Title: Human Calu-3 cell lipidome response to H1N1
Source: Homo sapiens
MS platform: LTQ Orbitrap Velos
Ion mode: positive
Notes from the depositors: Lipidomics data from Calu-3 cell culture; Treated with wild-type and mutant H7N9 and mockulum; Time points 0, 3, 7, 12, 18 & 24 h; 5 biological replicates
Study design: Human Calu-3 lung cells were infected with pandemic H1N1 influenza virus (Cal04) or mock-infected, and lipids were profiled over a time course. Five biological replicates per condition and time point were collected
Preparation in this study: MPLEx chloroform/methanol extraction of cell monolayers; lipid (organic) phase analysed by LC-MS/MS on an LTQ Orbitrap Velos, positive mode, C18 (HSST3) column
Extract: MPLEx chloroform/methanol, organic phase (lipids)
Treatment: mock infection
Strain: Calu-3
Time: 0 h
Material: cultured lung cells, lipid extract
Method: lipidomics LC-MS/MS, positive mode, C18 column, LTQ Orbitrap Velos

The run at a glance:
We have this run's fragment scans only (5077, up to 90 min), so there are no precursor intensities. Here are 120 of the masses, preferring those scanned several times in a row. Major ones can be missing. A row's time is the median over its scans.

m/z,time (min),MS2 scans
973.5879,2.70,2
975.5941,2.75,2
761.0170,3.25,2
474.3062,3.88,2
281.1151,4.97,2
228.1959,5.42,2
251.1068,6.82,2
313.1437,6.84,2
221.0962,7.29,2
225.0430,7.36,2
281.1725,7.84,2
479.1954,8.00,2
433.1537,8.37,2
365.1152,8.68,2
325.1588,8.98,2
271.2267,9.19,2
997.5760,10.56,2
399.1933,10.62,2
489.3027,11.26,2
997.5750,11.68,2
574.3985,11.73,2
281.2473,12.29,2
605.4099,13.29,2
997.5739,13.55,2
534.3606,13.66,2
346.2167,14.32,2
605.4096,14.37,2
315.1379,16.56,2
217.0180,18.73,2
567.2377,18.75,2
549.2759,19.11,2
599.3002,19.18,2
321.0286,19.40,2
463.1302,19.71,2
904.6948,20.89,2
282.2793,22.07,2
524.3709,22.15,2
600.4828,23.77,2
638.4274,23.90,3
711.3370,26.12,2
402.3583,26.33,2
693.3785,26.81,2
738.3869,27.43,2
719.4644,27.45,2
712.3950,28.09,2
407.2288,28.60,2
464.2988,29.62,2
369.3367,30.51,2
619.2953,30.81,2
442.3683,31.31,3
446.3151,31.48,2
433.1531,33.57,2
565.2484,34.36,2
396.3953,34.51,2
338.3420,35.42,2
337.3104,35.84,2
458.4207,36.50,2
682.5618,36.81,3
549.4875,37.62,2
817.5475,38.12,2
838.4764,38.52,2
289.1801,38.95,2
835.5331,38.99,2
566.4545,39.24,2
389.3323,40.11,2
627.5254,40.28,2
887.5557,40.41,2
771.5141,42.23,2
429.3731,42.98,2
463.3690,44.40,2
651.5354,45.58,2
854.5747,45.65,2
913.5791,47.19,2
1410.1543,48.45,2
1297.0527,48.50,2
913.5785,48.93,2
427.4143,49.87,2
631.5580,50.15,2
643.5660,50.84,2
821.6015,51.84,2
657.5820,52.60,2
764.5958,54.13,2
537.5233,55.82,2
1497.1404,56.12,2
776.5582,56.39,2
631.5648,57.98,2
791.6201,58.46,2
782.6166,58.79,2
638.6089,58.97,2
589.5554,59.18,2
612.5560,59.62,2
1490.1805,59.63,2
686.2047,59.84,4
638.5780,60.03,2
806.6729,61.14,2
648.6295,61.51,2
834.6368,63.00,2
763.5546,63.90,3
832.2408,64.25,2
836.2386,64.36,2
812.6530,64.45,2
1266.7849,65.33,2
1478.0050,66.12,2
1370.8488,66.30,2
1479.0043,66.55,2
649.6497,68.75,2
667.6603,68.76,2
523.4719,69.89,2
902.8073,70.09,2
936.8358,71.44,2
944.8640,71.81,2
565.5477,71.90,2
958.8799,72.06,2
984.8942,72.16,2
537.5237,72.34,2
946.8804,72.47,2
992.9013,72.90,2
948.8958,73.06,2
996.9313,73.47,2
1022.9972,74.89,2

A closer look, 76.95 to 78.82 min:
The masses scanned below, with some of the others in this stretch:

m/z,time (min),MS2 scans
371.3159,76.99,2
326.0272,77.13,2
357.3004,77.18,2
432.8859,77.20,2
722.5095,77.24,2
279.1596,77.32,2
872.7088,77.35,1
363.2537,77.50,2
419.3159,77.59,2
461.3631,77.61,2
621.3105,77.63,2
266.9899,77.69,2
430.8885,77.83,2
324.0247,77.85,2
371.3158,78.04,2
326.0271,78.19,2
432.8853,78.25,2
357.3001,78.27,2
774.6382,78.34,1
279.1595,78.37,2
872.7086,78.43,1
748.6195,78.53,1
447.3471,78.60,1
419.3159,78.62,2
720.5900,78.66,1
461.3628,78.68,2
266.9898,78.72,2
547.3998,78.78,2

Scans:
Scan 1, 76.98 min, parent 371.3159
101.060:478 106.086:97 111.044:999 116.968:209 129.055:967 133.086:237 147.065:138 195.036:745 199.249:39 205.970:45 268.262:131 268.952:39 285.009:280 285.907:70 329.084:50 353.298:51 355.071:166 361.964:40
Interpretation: [M+H]+ of C22H42O4; a weak lead is Di(2-ethylhexyl) adipate, CCCCC(CC)COC(=O)CCCCC(=O)OCC(CC)CCCC or something close to it. Class: Fatty Acyls.
Fragment ions:
- 147.065 C6H11O4+
- 129.055 C6H9O3+
- 111.044 C6H7O2+
- 101.060 C5H9O2+
Chance of each structure for C22H42O4 [M+H]+:
- 0.38 Di(2-ethylhexyl) adipate, CCCCC(CC)COC(=O)CCCCC(=O)OCC(CC)CCCC
- 0.05 Dioctyl adipate, CCCCCCCCOC(=O)CCCCC(=O)OCCCCCCCC
- 0.57 other

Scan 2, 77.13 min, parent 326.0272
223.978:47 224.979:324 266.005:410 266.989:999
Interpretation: Reads as inorganic or metal-containing ion. This scan alone may not settle the call.

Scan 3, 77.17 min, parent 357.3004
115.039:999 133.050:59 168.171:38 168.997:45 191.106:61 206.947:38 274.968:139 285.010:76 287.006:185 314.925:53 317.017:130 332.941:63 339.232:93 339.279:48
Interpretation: C21H41O4+; most likely C21H40O4 as [M+H]+. No structure assigned. Class: Fatty Acyls.
Fragment ions:
- 133.050 C5H9O4+
- 115.039 C5H7O3+
Chance of each structure for C21H40O4 [M+H]+:
- 0.13 5-hexadecoxy-5-oxopentanoic acid, CCCCCCCCCCCCCCCCOC(=O)CCCC(=O)O
- 0.07 bis(2-ethylhexyl) pentanedioate, CCCCC(CC)COC(=O)CCCC(=O)OCC(CC)CCCC
- 0.80 other

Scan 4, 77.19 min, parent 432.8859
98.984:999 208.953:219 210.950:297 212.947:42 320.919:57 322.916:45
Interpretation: Reads as inorganic or metal-containing ion.

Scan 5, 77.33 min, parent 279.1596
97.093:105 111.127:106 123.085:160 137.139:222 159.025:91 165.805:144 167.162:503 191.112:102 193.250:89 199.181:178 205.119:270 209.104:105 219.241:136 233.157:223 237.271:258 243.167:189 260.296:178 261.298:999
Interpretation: Composition C16H23O4+; not identified further. This scan alone may not settle the call. Some main peaks are unassigned, so the spectrum may be mixed.

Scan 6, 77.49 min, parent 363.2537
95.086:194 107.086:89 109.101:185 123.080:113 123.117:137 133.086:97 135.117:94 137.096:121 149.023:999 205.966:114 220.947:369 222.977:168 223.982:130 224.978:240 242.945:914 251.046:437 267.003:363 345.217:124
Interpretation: [M+H]+ of C22H34O4; a weak lead is Diheptyl phthalate, CCCCCCCOC(=O)c1ccccc1C(=O)OCCCCCCC or something close to it.

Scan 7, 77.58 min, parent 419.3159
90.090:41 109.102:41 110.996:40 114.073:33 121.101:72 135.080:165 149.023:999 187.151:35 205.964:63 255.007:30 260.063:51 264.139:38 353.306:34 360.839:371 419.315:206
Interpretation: C26H43O4+; most likely C26H42O4 as [M+H]+. No structure assigned.
Fragment ions:
- 419.315 C26H43O4+ (precursor)
- 149.023 C8H5O3+
- 135.080 C9H11O+
- 121.101 C9H13+
- 109.102 C8H13+

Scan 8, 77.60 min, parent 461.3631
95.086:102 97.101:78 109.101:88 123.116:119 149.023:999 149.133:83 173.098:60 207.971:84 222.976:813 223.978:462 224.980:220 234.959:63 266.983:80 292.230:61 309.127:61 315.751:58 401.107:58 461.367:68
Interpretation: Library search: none. No formula scored well. Fragments with one fitting formula: 149.133 C11H17+, 123.116 C9H15+, 109.101 C8H13+, 97.101 C7H13+, 95.086 C7H11+.

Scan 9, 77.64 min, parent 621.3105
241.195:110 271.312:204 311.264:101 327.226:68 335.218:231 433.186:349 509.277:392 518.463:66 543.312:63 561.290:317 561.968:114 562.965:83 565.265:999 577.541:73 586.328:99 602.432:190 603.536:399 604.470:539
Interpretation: Composition C33H51O7P2+; not identified further. This scan alone may not settle the call.

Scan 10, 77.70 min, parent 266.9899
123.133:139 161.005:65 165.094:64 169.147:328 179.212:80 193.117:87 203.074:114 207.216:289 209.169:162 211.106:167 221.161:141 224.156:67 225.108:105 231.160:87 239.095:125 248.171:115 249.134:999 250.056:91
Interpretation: Reads as inorganic or metal-containing ion. This scan alone may not settle the call.

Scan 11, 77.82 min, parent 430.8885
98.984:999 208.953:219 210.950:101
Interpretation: Reads as inorganic or metal-containing ion.

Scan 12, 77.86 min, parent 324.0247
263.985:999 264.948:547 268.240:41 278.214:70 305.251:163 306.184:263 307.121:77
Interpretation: Reads as inorganic or metal-containing ion. This scan alone may not settle the call.

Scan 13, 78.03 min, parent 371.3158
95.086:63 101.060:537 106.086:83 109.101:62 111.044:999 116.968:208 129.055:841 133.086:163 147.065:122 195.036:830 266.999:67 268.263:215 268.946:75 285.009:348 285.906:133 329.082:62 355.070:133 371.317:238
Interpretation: Tentatively Di(2-ethylhexyl) adipate, CCCCC(CC)COC(=O)CCCCC(=O)OCC(CC)CCCC (C22H42O4, [M+H]+). Class: Fatty Acyls.
Fragment ions:
- 371.317 C22H43O4+ (precursor)
- 147.065 C6H11O4+
- 129.055 C6H9O3+
- 111.044 C6H7O2+
- 109.101 C8H13+
- 101.060 C5H9O2+
- 95.086 C7H11+
Chance of each structure for C22H42O4 [M+H]+:
- 0.66 Di(2-ethylhexyl) adipate, CCCCC(CC)COC(=O)CCCCC(=O)OCC(CC)CCCC
- 0.08 Dioctyl adipate, CCCCCCCCOC(=O)CCCCC(=O)OCCCCCCCC
- 0.03 6-hexadecoxy-6-oxohexanoic acid, CCCCCCCCCCCCCCCCOC(=O)CCCCC(=O)O
- 0.23 other

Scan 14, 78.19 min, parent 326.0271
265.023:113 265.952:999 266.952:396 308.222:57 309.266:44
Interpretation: Reads as inorganic or metal-containing ion. This scan alone may not settle the call.

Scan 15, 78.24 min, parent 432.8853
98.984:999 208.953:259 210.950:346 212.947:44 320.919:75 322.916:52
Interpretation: Reads as inorganic or metal-containing ion.

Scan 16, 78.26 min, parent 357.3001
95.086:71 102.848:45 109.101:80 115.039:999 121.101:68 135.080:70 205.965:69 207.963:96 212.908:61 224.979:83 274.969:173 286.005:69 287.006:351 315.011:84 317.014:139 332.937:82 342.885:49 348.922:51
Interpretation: C21H41O4+; most likely C21H40O4 as [M+H]+. No structure assigned. Class: Fatty Acyls.
Fragment ions:
- 135.080 C9H11O+
- 121.101 C9H13+
- 115.039 C5H7O3+
- 109.101 C8H13+
- 95.086 C7H11+

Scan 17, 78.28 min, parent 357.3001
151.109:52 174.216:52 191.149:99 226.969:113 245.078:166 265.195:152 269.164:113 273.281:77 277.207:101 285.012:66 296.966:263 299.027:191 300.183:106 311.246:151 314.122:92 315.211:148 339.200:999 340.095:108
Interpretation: Best ion formula, uncertain: C21H41O4+. This scan alone may not settle the call. Some main peaks are unassigned, so the spectrum may be mixed.

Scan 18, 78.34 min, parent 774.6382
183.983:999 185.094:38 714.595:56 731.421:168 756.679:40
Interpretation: Composition C44H89NO7P+; not identified further. This scan alone may not settle the call. Some main peaks are unassigned, so the spectrum may be mixed.

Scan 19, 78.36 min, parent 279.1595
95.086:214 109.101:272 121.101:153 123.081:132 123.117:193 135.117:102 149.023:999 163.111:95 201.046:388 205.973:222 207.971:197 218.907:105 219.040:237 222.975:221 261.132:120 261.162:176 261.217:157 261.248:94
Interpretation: Best ion formula, uncertain: C16H23O4+. Class: Benzene and substituted derivatives.
Fragment ions:
- 163.111 C11H15O+
- 149.023 C8H5O3+
- 135.117 C10H15+
- 123.117 C9H15+
- 123.081 C8H11O+
- 121.101 C9H13+
- 109.101 C8H13+
- 95.086 C7H11+

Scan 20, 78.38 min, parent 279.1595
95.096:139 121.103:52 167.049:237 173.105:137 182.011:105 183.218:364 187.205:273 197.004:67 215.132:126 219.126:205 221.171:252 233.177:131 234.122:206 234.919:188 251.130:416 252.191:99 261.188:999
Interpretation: Best ion formula, uncertain: C16H23O4+. This scan alone may not settle the call.

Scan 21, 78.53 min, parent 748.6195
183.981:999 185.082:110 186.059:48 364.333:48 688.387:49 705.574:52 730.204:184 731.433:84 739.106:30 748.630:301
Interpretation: Best ion formula, uncertain: C42H87NO7P+. This scan alone may not settle the call.

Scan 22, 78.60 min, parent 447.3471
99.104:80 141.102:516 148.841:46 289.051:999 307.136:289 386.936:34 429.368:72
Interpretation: Best ion formula, uncertain: C28H47O4+. This scan alone may not settle the call. Some main peaks are unassigned, so the spectrum may be mixed.

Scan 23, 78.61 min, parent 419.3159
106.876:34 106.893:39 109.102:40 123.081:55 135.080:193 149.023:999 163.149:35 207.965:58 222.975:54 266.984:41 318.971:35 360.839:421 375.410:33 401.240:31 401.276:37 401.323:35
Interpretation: C26H43O4+; most likely C26H42O4 as [M+H]+. No structure assigned.
Fragment ions:
- 149.023 C8H5O3+
- 135.080 C9H11O+
- 123.081 C8H11O+

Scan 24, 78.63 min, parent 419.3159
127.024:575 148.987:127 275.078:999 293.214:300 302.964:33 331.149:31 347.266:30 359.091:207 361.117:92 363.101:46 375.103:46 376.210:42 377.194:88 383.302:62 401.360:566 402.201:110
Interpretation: Best ion formula, uncertain: C26H43O4+. This scan alone may not settle the call. Some main peaks are unassigned, so the spectrum may be mixed.

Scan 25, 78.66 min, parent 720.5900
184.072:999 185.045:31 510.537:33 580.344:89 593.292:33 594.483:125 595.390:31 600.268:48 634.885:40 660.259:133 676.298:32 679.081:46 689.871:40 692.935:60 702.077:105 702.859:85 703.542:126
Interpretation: Level 3: PC O-32:0 | C40H82NO7P | [M+H]+.
Fragment ions:
- 594.483 C32H69NO6P+

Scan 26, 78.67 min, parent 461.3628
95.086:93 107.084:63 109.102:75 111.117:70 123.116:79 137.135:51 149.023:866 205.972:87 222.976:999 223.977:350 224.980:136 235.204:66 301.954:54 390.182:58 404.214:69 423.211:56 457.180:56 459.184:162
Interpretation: Best ion formula, uncertain: C29H49O4+. This scan alone may not settle the call.

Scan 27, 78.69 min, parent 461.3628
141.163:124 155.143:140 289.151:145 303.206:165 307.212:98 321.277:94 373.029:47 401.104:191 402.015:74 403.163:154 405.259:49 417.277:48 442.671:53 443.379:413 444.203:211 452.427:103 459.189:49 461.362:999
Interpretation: Best ion formula, uncertain: C29H49O4+. This scan alone may not settle the call.

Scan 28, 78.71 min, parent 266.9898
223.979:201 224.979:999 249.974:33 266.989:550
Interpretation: Reads as inorganic or metal-containing ion.

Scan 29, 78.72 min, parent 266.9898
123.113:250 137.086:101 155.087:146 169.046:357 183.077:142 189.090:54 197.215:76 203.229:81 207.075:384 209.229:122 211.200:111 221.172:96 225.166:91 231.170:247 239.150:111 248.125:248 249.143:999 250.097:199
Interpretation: Reads as inorganic or metal-containing ion. This scan alone may not settle the call.

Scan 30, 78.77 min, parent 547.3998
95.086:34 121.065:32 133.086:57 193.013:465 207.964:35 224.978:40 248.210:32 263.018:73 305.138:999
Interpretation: C33H55O6+; most likely C33H54O6 as [M+H]+. No structure assigned. Class: Benzene and substituted derivatives.
Fragment ions:
- 305.138 C17H21O5+
- 193.013 C9H5O5+
Chance of each structure for C33H54O6 [M+H]+:
- 0.25 Tris(2-ethylhexyl)trimellitate, CCCCC(CC)COC(=O)c1ccc(C(=O)OCC(CC)CCCC)c(C(=O)OCC(CC)CCCC)c1
- 0.19 trioctyl benzene-1,2,4-tricarboxylate, CCCCCCCCOC(=O)c1ccc(C(=O)OCCCCCCCC)c(C(=O)OCCCCCCCC)c1
- 0.05 tris(6-methylheptyl) benzene-1,2,4-tricarboxylate, CC(C)CCCCCOC(=O)c1ccc(C(=O)OCCCCCC(C)C)c(C(=O)OCCCCCC(C)C)c1
- 0.51 other

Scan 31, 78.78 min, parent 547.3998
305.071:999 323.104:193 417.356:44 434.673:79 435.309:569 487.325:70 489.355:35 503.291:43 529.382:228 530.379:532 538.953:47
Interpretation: Composition C33H55O6+; not identified further. This scan alone may not settle the call.

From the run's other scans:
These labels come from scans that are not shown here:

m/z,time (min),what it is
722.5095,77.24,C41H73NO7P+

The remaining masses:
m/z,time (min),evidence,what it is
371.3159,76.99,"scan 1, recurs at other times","tentatively Di(2-ethylhexyl) adipate or an isomer, C22H42O4 [M+H]+, usually a lab contaminant (perhaps background, or a peak's tail)"
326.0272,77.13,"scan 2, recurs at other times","probably an inorganic or metal-containing ion (perhaps background, or a peak's tail)"
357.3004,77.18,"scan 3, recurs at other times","probably C21H40O4 [M+H]+ (perhaps background, or a peak's tail)"
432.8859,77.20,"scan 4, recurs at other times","probably an inorganic or metal-containing ion (perhaps background, or a peak's tail)"
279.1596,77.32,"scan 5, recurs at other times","probably C16H23O4+ (the spectrum may be mixed) (perhaps background, or a peak's tail)"
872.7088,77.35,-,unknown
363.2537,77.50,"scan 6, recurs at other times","tentatively Diheptyl phthalate or an isomer, C22H34O4 [M+H]+, usually a lab contaminant (perhaps background, or a peak's tail)"
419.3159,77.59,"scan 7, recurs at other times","probably C26H42O4 [M+H]+ (perhaps background, or a peak's tail)"
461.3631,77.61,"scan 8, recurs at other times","unknown (perhaps background, or a peak's tail)"
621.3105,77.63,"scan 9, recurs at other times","probably C33H51O7P2+ (perhaps background, or a peak's tail)"
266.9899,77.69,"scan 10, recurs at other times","probably an inorganic or metal-containing ion (perhaps background, or a peak's tail)"
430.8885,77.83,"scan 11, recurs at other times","probably an inorganic or metal-containing ion (perhaps background, or a peak's tail)"
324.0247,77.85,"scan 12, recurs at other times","probably an inorganic or metal-containing ion (perhaps background, or a peak's tail)"
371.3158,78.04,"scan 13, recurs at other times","tentatively Di(2-ethylhexyl) adipate, C22H42O4 [M+H]+, usually a lab contaminant (perhaps background, or a peak's tail)"
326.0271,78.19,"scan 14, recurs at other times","probably an inorganic or metal-containing ion (perhaps background, or a peak's tail)"
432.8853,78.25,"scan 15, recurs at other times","probably an inorganic or metal-containing ion (perhaps background, or a peak's tail)"
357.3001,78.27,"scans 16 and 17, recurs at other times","probably C21H40O4 [M+H]+ (perhaps background, or a peak's tail)"
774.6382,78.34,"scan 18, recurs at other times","probably C44H89NO7P+ (the spectrum may be mixed) (perhaps background, or a peak's tail)"
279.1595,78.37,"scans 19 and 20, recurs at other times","tentatively C16H23O4+ (perhaps background, or a peak's tail)"
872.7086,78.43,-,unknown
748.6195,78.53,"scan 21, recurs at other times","tentatively C42H87NO7P+ (perhaps background, or a peak's tail)"
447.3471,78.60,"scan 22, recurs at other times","tentatively C28H47O4+ (the spectrum may be mixed) (perhaps background, or a peak's tail)"
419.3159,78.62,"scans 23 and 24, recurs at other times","probably C26H42O4 [M+H]+ (perhaps background, or a peak's tail)"
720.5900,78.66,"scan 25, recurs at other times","PC O-32:0, C40H82NO7P [M+H]+ (perhaps background, or a peak's tail)"
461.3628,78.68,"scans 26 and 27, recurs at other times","tentatively C29H49O4+ (perhaps background, or a peak's tail)"
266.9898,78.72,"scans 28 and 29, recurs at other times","probably an inorganic or metal-containing ion (perhaps background, or a peak's tail)"
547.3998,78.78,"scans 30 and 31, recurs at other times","probably C33H54O6 [M+H]+ (perhaps background, or a peak's tail)"